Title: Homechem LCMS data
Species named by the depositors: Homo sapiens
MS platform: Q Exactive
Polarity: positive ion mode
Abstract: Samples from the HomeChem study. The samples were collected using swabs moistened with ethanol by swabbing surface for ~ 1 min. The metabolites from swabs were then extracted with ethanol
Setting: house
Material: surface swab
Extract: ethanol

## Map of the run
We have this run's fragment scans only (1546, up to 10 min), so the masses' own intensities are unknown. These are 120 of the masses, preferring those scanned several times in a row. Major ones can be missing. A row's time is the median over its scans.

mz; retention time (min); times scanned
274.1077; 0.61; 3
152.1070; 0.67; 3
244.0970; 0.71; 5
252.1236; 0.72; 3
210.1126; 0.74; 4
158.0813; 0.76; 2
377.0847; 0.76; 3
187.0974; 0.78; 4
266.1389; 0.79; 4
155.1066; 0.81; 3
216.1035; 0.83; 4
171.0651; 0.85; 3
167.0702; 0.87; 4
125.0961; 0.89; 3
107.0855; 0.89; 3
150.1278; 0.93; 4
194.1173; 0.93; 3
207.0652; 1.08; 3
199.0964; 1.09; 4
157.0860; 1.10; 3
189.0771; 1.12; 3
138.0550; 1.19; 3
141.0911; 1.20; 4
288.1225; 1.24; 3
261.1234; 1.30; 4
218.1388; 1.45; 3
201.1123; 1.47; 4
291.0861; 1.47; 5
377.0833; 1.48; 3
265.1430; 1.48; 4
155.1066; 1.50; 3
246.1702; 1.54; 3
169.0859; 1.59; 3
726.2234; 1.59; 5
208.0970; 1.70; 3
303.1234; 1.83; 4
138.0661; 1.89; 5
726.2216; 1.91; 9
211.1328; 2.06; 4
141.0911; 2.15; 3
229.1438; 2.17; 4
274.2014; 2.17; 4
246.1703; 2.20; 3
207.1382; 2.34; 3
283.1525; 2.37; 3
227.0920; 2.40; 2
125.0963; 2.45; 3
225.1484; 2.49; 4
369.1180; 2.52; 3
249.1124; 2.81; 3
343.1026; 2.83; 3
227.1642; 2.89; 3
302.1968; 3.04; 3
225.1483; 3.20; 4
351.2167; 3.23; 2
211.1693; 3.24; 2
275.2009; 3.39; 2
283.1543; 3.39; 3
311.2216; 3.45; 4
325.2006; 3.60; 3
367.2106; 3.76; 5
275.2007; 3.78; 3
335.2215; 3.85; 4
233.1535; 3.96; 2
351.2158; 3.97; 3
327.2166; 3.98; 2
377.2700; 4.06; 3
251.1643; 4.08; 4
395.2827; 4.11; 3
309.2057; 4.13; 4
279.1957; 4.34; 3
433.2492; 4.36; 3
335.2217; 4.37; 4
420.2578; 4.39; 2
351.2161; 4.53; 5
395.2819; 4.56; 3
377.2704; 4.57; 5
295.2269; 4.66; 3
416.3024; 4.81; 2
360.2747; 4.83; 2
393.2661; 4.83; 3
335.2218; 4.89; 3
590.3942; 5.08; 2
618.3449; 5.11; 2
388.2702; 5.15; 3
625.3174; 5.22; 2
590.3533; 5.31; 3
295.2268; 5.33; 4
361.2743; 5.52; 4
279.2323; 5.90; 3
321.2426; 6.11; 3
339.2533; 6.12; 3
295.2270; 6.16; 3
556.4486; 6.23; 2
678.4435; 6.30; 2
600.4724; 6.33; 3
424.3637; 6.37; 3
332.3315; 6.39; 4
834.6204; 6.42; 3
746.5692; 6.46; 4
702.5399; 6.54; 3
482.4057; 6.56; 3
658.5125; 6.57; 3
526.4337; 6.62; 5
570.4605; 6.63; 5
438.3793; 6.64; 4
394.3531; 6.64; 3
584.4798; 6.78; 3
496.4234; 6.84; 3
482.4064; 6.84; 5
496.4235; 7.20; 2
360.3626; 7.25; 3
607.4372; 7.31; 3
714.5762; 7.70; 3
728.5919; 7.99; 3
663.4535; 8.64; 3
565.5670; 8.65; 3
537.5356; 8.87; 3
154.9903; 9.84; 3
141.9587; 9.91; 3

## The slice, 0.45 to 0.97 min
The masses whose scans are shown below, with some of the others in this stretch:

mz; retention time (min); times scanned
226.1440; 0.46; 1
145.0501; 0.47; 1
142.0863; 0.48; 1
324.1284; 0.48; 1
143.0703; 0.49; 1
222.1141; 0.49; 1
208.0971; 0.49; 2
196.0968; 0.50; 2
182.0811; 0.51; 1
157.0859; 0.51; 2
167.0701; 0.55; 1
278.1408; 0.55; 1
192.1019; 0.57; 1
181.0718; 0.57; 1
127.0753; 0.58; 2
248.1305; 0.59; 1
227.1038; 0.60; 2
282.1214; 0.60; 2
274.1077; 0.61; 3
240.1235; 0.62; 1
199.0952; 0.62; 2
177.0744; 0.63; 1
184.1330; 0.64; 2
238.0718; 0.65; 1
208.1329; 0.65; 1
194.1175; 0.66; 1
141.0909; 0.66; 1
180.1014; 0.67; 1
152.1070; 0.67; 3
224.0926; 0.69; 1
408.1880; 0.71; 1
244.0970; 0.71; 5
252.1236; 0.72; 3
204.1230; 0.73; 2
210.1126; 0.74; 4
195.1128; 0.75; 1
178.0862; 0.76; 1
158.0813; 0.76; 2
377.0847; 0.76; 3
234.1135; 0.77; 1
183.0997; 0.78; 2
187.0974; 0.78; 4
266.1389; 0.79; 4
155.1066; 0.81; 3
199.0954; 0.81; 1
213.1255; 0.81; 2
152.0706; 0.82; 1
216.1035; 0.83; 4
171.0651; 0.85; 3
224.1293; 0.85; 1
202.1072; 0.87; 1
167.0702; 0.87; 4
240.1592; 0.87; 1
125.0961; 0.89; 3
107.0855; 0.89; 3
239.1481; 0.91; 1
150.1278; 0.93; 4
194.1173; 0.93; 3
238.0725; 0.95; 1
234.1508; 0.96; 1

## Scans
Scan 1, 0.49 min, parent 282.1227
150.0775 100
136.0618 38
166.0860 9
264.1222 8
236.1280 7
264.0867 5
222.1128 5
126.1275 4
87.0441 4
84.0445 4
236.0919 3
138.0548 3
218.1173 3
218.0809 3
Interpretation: Low-mass fragments fit 150.0775 C6H8N5+, 136.0618 C5H6N5+. Commonly read as 136.0618 (protonated adenine), though other structures fit. No confident formula. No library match.

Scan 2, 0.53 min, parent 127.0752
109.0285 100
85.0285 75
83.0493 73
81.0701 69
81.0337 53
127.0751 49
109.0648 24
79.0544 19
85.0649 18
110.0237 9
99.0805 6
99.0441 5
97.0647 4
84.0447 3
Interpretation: Ion C7H11O2+, likely [M+H]+ of C7H10O2; structure open. (p = 0.79).
Chance of each structure for C7H10O2 [M+H]+:
- 2-oxohept-3-enal, CCCC=CC(=O)C=O (9%)
- 5-propylfuran-3-one, CCCC1=CC(=O)CO1 (6%)
- 2-propylbut-2-enedial, CCCC(C=O)=CC=O (4%)
- 4-oxohept-2-enal, CCCC(=O)C=CC=O (4%)
- other (77%)
Assigned peaks:
- 79.0544 C6H7+
- 81.0337 C5H5O+
- 81.0701 C6H9+
- 83.0493 C5H7O+
- 85.0285 C4H5O2+
- 85.0649 C5H9O+
- 99.0441 C5H7O2+
- 99.0805 C6H11O+
- 109.0648 C7H9O+
- 127.0751 precursor

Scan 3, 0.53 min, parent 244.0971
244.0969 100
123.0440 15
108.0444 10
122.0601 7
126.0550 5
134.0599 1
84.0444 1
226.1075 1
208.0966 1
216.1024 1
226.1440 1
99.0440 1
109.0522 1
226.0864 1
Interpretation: Ion C14H14NO3+, likely [M+H]+ of C14H13NO3; structure open. (p = 0.81).
Assigned peaks:
- 84.0444 C4H6NO+
- 108.0444 C6H6NO+
- 122.0601 C7H8NO+
- 123.0440 C7H7O2+
- 126.0550 C6H8NO2+
- 134.0599 C8H8NO+
- 216.1024 C13H14NO2+
- 244.0969 precursor

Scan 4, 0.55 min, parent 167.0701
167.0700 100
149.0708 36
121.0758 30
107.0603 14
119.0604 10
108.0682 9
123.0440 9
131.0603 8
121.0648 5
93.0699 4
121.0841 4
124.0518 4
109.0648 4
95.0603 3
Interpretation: Tentative composition C9H11O3+.

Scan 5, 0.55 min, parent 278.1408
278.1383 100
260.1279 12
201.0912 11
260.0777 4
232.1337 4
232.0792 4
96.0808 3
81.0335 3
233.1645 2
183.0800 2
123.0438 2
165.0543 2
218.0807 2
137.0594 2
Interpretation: Low-mass fragments fit 96.0808 C6H10N+. No confident formula. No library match.

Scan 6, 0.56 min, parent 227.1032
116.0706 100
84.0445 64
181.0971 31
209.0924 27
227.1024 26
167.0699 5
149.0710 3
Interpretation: Formula C10H14N2O4, ion [M+H]+. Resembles PyroGlu-Pro (O=C1CCC(C(=O)N2CCCC2C(=O)O)N1) but not peak for peak; possibly an isomer. Class: Organic acids and derivatives > Carboxylic acids and derivatives.
Assigned peaks:
- 84.0445 C4H6NO+
- 116.0706 C5H10NO2+
- 167.0699 C9H11O3+
- 181.0971 C9H13N2O2+
- 209.0924 C10H13N2O3+
- 227.1024 precursor

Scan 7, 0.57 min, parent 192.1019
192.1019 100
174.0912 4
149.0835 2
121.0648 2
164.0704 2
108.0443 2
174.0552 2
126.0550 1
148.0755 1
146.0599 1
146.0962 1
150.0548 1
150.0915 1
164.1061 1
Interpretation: Ion formula C11H14NO2+; adduct and structure open. (p = 0.99).
Assigned peaks:
- 108.0443 C6H6NO+
- 121.0648 C8H9O+
- 126.0550 C6H8NO2+
- 146.0599 C9H8NO+
- 146.0962 C10H12N+
- 148.0755 C9H10NO+
- 149.0835 C9H11NO+•
- 150.0548 C8H8NO2+
- 150.0915 C9H12NO+
- 164.0704 C9H10NO2+
- 164.1061 C10H14NO+
- 174.0912 C11H12NO+
- 192.1019 precursor

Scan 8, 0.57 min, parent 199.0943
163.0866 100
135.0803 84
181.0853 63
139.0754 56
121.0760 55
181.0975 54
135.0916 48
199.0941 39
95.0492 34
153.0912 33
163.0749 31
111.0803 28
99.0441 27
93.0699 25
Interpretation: Tentative composition C8H16NaO4+.

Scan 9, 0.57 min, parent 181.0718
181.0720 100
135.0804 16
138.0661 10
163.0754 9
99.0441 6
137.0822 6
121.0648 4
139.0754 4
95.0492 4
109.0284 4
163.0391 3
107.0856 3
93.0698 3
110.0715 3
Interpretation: Ion C7H9N4O2+, likely [M+H]+ of C7H8N4O2; structure open.

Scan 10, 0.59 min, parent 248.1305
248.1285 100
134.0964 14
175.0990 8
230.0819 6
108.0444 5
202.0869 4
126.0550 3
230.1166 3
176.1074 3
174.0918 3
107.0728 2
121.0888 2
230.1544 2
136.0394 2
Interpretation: No confident formula. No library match.

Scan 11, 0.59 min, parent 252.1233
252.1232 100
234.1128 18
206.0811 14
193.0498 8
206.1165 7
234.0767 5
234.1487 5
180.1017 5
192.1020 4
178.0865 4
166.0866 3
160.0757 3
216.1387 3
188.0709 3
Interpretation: Ion formula C13H18NO4+; adduct and structure open. (p = 0.99).
Assigned peaks:
- 160.0757 C10H10NO+
- 166.0866 C9H12NO2+
- 178.0865 C10H12NO2+
- 180.1017 C10H14NO2+
- 188.0709 C11H10NO2+
- 192.1020 C11H14NO2+
- 193.0498 C10H9O4+
- 206.0811 C11H12NO3+
- 234.1128 C13H16NO3+
- 252.1232 precursor

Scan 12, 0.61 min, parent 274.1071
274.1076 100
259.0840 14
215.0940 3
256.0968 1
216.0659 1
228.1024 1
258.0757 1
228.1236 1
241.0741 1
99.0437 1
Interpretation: Ion C15H16NO4+, likely [M+H]+ of C15H15NO4; structure open. (p = 0.73).
Assigned peaks:
- 215.0940 C13H13NO2+•
- 216.0659 C12H10NO3+
- 228.1024 C14H14NO2+
- 256.0968 C15H14NO3+
- 258.0757 C14H12NO4+
- 259.0840 C14H13NO4+•
- 274.1076 precursor

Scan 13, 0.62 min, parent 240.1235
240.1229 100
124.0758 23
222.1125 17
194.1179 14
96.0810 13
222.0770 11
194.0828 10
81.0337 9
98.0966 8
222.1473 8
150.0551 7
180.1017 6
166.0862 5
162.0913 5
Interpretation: Ion formula C12H18NO4+; adduct and structure open. (p = 0.98).
Assigned peaks:
- 81.0337 C5H5O+
- 96.0810 C6H10N+
- 98.0966 C6H12N+
- 124.0758 C7H10NO+
- 150.0551 C8H8NO2+
- 162.0913 C10H12NO+
- 166.0862 C9H12NO2+
- 180.1017 C10H14NO2+
- 194.1179 C11H16NO2+
- 222.1125 C12H16NO3+
- 240.1229 precursor

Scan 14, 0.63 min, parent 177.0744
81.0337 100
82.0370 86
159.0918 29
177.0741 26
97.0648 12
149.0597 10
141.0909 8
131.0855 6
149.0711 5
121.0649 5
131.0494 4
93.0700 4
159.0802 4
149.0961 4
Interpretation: Low-mass fragments fit 131.0855 C10H11+, 97.0648 C6H9O+. No confident formula. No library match.

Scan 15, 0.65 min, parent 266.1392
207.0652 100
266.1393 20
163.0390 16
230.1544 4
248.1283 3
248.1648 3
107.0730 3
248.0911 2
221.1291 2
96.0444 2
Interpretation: Ion formula C14H20NO4+; adduct and structure open. (p = 0.97).
Assigned peaks:
- 163.0390 C9H7O3+
- 207.0652 C11H11O4+
- 266.1393 precursor

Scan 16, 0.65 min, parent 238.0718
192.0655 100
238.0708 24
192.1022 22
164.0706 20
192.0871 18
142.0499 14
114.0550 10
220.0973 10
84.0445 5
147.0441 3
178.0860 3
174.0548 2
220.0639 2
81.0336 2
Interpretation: Ion C11H12NO5+, likely [M+H]+ of C11H11NO5; structure open. (p = 0.92).
Assigned peaks:
- 84.0445 C4H6NO+
- 114.0550 C5H8NO2+
- 142.0499 C6H8NO3+
- 164.0706 C9H10NO2+
- 192.0655 C10H10NO3+
- 238.0708 precursor

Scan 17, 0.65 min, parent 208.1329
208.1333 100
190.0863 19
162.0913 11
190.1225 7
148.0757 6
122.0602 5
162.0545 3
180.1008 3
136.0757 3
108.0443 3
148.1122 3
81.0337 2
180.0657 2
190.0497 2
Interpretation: Ion formula C12H18NO2+; adduct and structure open. (p = 1.00).
Assigned peaks:
- 81.0337 C5H5O+
- 108.0443 C6H6NO+
- 122.0602 C7H8NO+
- 136.0757 C8H10NO+
- 148.0757 C9H10NO+
- 148.1122 C10H14N+
- 162.0913 C10H12NO+
- 190.1225 C12H16NO+
- 208.1333 precursor

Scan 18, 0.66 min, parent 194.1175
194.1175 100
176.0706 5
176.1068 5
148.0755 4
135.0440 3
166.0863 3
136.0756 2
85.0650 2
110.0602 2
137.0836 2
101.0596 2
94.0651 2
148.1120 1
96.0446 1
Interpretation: Ion C11H16NO2+, likely [M+H]+ of C11H15NO2; structure open. (p = 0.84).
Assigned peaks:
- 85.0650 C5H9O+
- 94.0651 C6H8N+
- 96.0446 C5H6NO+
- 101.0596 C5H9O2+
- 110.0602 C6H8NO+
- 135.0440 C8H7O2+
- 136.0756 C8H10NO+
- 137.0836 C8H11NO+•
- 148.0755 C9H10NO+
- 148.1120 C10H14N+
- 166.0863 C9H12NO2+
- 176.1068 C11H14NO+
- 194.1175 precursor

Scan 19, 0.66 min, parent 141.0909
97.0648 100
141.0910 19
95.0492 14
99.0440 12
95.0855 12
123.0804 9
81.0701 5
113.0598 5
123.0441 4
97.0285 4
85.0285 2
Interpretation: Ion formula C8H13O2+; adduct and structure open. (p = 1.00).
Assigned peaks:
- 81.0701 C6H9+
- 95.0492 C6H7O+
- 95.0855 C7H11+
- 97.0648 C6H9O+
- 99.0440 C5H7O2+
- 113.0598 C6H9O2+
- 123.0804 C8H11O+
- 141.0910 precursor

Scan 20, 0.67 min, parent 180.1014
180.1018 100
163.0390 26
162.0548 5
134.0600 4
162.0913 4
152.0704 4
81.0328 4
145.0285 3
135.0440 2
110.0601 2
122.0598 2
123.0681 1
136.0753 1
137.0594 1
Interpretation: Ion C10H14NO2+, likely [M+H]+ of C10H13NO2; structure open.

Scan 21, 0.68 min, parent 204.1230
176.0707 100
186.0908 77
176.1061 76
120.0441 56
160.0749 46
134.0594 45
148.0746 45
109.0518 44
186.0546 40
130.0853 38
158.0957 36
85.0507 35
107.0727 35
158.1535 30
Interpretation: Ion formula C9H18NO4+; adduct and structure open. A better scan would help confirm this.

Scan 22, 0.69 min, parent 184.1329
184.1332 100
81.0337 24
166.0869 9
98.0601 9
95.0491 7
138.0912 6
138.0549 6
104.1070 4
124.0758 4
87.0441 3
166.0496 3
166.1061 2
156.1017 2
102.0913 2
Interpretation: Ion C10H18NO2+, likely [M+H]+ of C10H17NO2; structure open. (p = 0.83).
Assigned peaks:
- 81.0337 C5H5O+
- 87.0441 C4H7O2+
- 95.0491 C6H7O+
- 98.0601 C5H8NO+
- 102.0913 C5H12NO+
- 104.1070 C5H14NO+
- 124.0758 C7H10NO+
- 138.0912 C8H12NO+
- 156.1017 C8H14NO2+
- 184.1332 precursor

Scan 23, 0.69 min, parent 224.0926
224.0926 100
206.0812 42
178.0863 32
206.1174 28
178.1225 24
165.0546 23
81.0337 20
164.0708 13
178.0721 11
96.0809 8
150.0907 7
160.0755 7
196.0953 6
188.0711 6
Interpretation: Tentative composition C11H14NO4+. (p = 0.83).
Assigned peaks:
- 81.0337 C5H5O+
- 96.0809 C6H10N+
- 150.0907 C9H12NO+
- 160.0755 C10H10NO+
- 164.0708 C9H10NO2+
- 165.0546 C9H9O3+
- 178.0863 C10H12NO2+
- 188.0711 C11H10NO2+
- 206.0812 C11H12NO3+
- 224.0926 precursor

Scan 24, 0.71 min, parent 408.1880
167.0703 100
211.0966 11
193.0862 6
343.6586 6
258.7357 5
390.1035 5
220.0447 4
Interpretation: Tentatively COc1cc(CC(O)CO)cc(OC)c1OC1OC(CO)C(O)C(O)C1O or a related isomer (C17H26O10, [M+NH4]+). (p = 0.50).
Assigned peaks:
- 167.0703 C9H11O3+
- 193.0862 C11H13O3+
- 211.0966 C11H15O4+
- 220.0447 C7H10NO7+

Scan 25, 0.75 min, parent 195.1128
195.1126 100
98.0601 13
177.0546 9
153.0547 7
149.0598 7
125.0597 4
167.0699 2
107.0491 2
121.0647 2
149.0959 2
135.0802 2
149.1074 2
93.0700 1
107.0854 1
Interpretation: Ion formula C10H15N2O2+; adduct and structure open. Another ion of the same compound would help confirm this. (p = 0.94).
Assigned peaks:
- 93.0700 C7H9+
- 98.0601 C5H8NO+
- 107.0491 C7H7O+
- 107.0854 C8H11+
- 121.0647 C8H9O+
- 125.0597 C7H9O2+
- 135.0802 C9H11O+
- 149.0598 C9H9O2+
- 149.1074 C9H13N2+
- 195.1126 precursor

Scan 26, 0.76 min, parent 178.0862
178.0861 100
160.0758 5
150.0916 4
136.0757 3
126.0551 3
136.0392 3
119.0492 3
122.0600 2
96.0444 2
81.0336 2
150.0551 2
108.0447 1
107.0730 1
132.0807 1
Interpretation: Ion formula C10H12NO2+; adduct and structure open. (p = 0.99).
Assigned peaks:
- 81.0336 C5H5O+
- 96.0444 C5H6NO+
- 107.0730 C7H9N+•
- 108.0447 C6H6NO+
- 119.0492 C8H7O+
- 122.0600 C7H8NO+
- 126.0551 C6H8NO2+
- 132.0807 C9H10N+
- 136.0392 C7H6NO2+
- 136.0757 C8H10NO+
- 150.0551 C8H8NO2+
- 150.0916 C9H12NO+
- 160.0758 C10H10NO+
- 178.0861 precursor

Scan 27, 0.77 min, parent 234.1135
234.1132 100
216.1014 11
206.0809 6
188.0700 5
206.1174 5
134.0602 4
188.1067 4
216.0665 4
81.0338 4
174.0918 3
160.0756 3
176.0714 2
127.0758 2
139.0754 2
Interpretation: Tentative composition C13H16NO3+. (p = 0.70).
Assigned peaks:
- 81.0338 C5H5O+
- 127.0758 C7H11O2+
- 134.0602 C8H8NO+
- 139.0754 C8H11O2+
- 160.0756 C10H10NO+
- 174.0918 C11H12NO+
- 176.0714 C10H10NO2+
- 188.0700 C11H10NO2+
- 188.1067 C12H14NO+
- 206.0809 C11H12NO3+
- 206.1174 C12H16NO2+
- 216.1014 C13H14NO2+
- 234.1132 precursor

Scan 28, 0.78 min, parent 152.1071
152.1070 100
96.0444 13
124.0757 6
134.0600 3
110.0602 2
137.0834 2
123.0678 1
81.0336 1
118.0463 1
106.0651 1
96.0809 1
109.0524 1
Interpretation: Ion formula C9H14NO+; adduct and structure open. (p = 1.00).
Chance of each structure for C9H13NO [M+H]+:
- N-butyl-1-(furan-2-yl)methanimine, CCCCN=Cc1ccco1 (9%)
- 1-(furan-2-yl)-N-isobutylmethanimine, CC(C)CN=Cc1ccco1 (3%)
- other (88%)
Assigned peaks:
- 81.0336 C5H5O+
- 96.0444 C5H6NO+
- 96.0809 C6H10N+
- 106.0651 C7H8N+
- 110.0602 C6H8NO+
- 124.0757 C7H10NO+
- 137.0834 C8H11NO+•
- 152.1070 precursor

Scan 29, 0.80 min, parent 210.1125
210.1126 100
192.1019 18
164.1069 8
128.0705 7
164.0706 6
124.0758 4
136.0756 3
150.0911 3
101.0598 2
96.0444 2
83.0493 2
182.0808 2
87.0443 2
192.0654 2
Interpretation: Ion C11H16NO3+, likely [M+H]+ of C11H15NO3; structure open. (p = 0.72).
Assigned peaks:
- 83.0493 C5H7O+
- 87.0443 C4H7O2+
- 96.0444 C5H6NO+
- 101.0598 C5H9O2+
- 124.0758 C7H10NO+
- 128.0705 C6H10NO2+
- 136.0756 C8H10NO+
- 150.0911 C9H12NO+
- 164.0706 C9H10NO2+
- 164.1069 C10H14NO+
- 182.0808 C9H12NO3+
- 192.1019 C11H14NO2+
- 210.1126 precursor

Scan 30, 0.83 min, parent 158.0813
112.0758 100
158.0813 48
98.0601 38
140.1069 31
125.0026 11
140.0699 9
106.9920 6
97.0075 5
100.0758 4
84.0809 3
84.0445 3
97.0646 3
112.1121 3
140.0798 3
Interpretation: Ion C7H12NO3+, likely [M+H]+ of C7H11NO3; structure open. (p = 0.92).
Chance of each structure for C7H11NO3 [M+H]+:
- N-acetylproline, CC(=O)N1CCCC1C(=O)O (34%)
- other (66%)
Assigned peaks:
- 98.0601 C5H8NO+
- 112.0758 C6H10NO+
- 140.0699 C7H10NO2+
- 158.0813 precursor

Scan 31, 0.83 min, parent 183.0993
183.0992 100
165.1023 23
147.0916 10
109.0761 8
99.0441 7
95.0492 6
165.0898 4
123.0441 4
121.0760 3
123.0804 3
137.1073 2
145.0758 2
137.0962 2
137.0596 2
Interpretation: Tentative composition C8H16NaO3+.

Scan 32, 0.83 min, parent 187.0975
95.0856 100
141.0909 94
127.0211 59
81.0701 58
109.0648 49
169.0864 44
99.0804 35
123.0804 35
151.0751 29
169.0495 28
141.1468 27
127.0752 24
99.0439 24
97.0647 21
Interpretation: Ion C9H15O4+, likely [M+H]+ of C9H14O4; structure open. (p = 0.90).
Assigned peaks:
- 81.0701 C6H9+
- 95.0856 C7H11+
- 97.0647 C6H9O+
- 99.0439 C5H7O2+
- 99.0804 C6H11O+
- 109.0648 C7H9O+
- 123.0804 C8H11O+
- 127.0752 C7H11O2+
- 141.0909 C8H13O2+
- 151.0751 C9H11O2+
- 169.0864 C9H13O3+

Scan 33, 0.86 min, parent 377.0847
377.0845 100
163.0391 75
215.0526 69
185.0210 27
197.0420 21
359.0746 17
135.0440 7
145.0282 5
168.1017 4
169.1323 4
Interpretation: [M+Na]+, C16H18O9, O=C(C=Cc1ccc(O)c(O)c1)OC1CC(O)(C(=O)O)CC(O)C1O, Chlorogenic Acid [level 2]. Compound class: Organooxygen compounds.
Assigned peaks:
- 163.0391 C9H7O3+ caffeoyl acylium
- 185.0210 C9H6NaO3+
- 197.0420 C7H10NaO5+
- 215.0526 C7H12NaO6+
- 359.0746 C16H16NaO8+
- 377.0845 precursor

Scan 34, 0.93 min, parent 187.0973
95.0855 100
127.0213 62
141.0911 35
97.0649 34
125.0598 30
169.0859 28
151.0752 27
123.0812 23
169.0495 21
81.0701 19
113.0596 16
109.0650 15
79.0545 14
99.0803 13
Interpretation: Tentative composition C9H15O4+. (p = 0.77).
Assigned peaks:
- 79.0545 C6H7+
- 81.0701 C6H9+
- 95.0855 C7H11+
- 97.0649 C6H9O+
- 99.0803 C6H11O+
- 109.0650 C7H9O+
- 113.0596 C6H9O2+
- 123.0812 C8H11O+
- 125.0598 C7H9O2+
- 141.0911 C8H13O2+
- 151.0752 C9H11O2+
- 169.0859 C9H13O3+

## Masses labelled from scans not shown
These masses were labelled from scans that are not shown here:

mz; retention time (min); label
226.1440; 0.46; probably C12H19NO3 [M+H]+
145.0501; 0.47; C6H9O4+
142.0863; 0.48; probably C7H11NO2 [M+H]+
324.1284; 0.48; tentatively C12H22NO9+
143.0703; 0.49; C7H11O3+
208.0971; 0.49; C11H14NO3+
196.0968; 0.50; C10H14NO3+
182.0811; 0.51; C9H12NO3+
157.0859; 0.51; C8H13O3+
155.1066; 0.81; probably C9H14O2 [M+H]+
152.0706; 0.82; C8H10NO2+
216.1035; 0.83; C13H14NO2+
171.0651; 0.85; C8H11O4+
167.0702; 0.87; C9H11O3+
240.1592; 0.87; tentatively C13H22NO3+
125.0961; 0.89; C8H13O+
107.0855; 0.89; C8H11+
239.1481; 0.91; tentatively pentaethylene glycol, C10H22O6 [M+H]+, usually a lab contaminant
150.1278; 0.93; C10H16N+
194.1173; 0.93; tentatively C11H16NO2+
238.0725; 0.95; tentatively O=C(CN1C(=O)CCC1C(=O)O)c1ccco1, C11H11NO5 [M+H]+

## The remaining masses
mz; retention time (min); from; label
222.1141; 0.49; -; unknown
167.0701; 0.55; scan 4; tentatively C9H11O3+
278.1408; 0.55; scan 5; unknown
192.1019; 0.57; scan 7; C11H14NO2+
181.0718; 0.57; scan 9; probably C7H8N4O2 [M+H]+
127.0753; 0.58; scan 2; probably C7H10O2 [M+H]+
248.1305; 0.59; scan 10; unknown
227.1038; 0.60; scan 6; tentatively PyroGlu-Pro or an isomer, C10H14N2O4 [M+H]+
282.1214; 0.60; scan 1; unknown
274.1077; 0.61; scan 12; probably C15H15NO4 [M+H]+
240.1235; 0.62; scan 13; C12H18NO4+
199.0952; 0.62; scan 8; tentatively C8H16NaO4+
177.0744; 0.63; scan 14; unknown
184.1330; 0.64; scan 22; probably C10H17NO2 [M+H]+
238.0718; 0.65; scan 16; probably C11H11NO5 [M+H]+
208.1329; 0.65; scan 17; C12H18NO2+
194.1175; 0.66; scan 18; probably C11H15NO2 [M+H]+
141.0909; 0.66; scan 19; C8H13O2+
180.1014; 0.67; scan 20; probably C10H13NO2 [M+H]+
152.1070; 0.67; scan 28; C9H14NO+
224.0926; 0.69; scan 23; tentatively C11H14NO4+
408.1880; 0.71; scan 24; tentatively COc1cc(CC(O)CO)cc(OC)c1OC1OC(CO)C(O)C(O)C1O or an isomer, C17H26O10 [M+NH4]+
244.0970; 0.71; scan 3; probably C14H13NO3 [M+H]+
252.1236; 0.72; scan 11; C13H18NO4+
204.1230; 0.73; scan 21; probably C9H18NO4+
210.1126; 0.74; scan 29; probably C11H15NO3 [M+H]+
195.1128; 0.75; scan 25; probably C10H15N2O2+
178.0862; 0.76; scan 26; C10H12NO2+
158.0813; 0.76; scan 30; probably C7H11NO3 [M+H]+
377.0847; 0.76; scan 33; putatively Chlorogenic Acid, C16H18O9 [M+Na]+
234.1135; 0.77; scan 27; tentatively C13H16NO3+
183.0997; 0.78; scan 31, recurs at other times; tentatively C8H16NaO3+ (perhaps background, or a peak's tail)
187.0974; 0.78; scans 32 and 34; probably C9H14O4 [M+H]+
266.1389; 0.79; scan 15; C14H20NO4+
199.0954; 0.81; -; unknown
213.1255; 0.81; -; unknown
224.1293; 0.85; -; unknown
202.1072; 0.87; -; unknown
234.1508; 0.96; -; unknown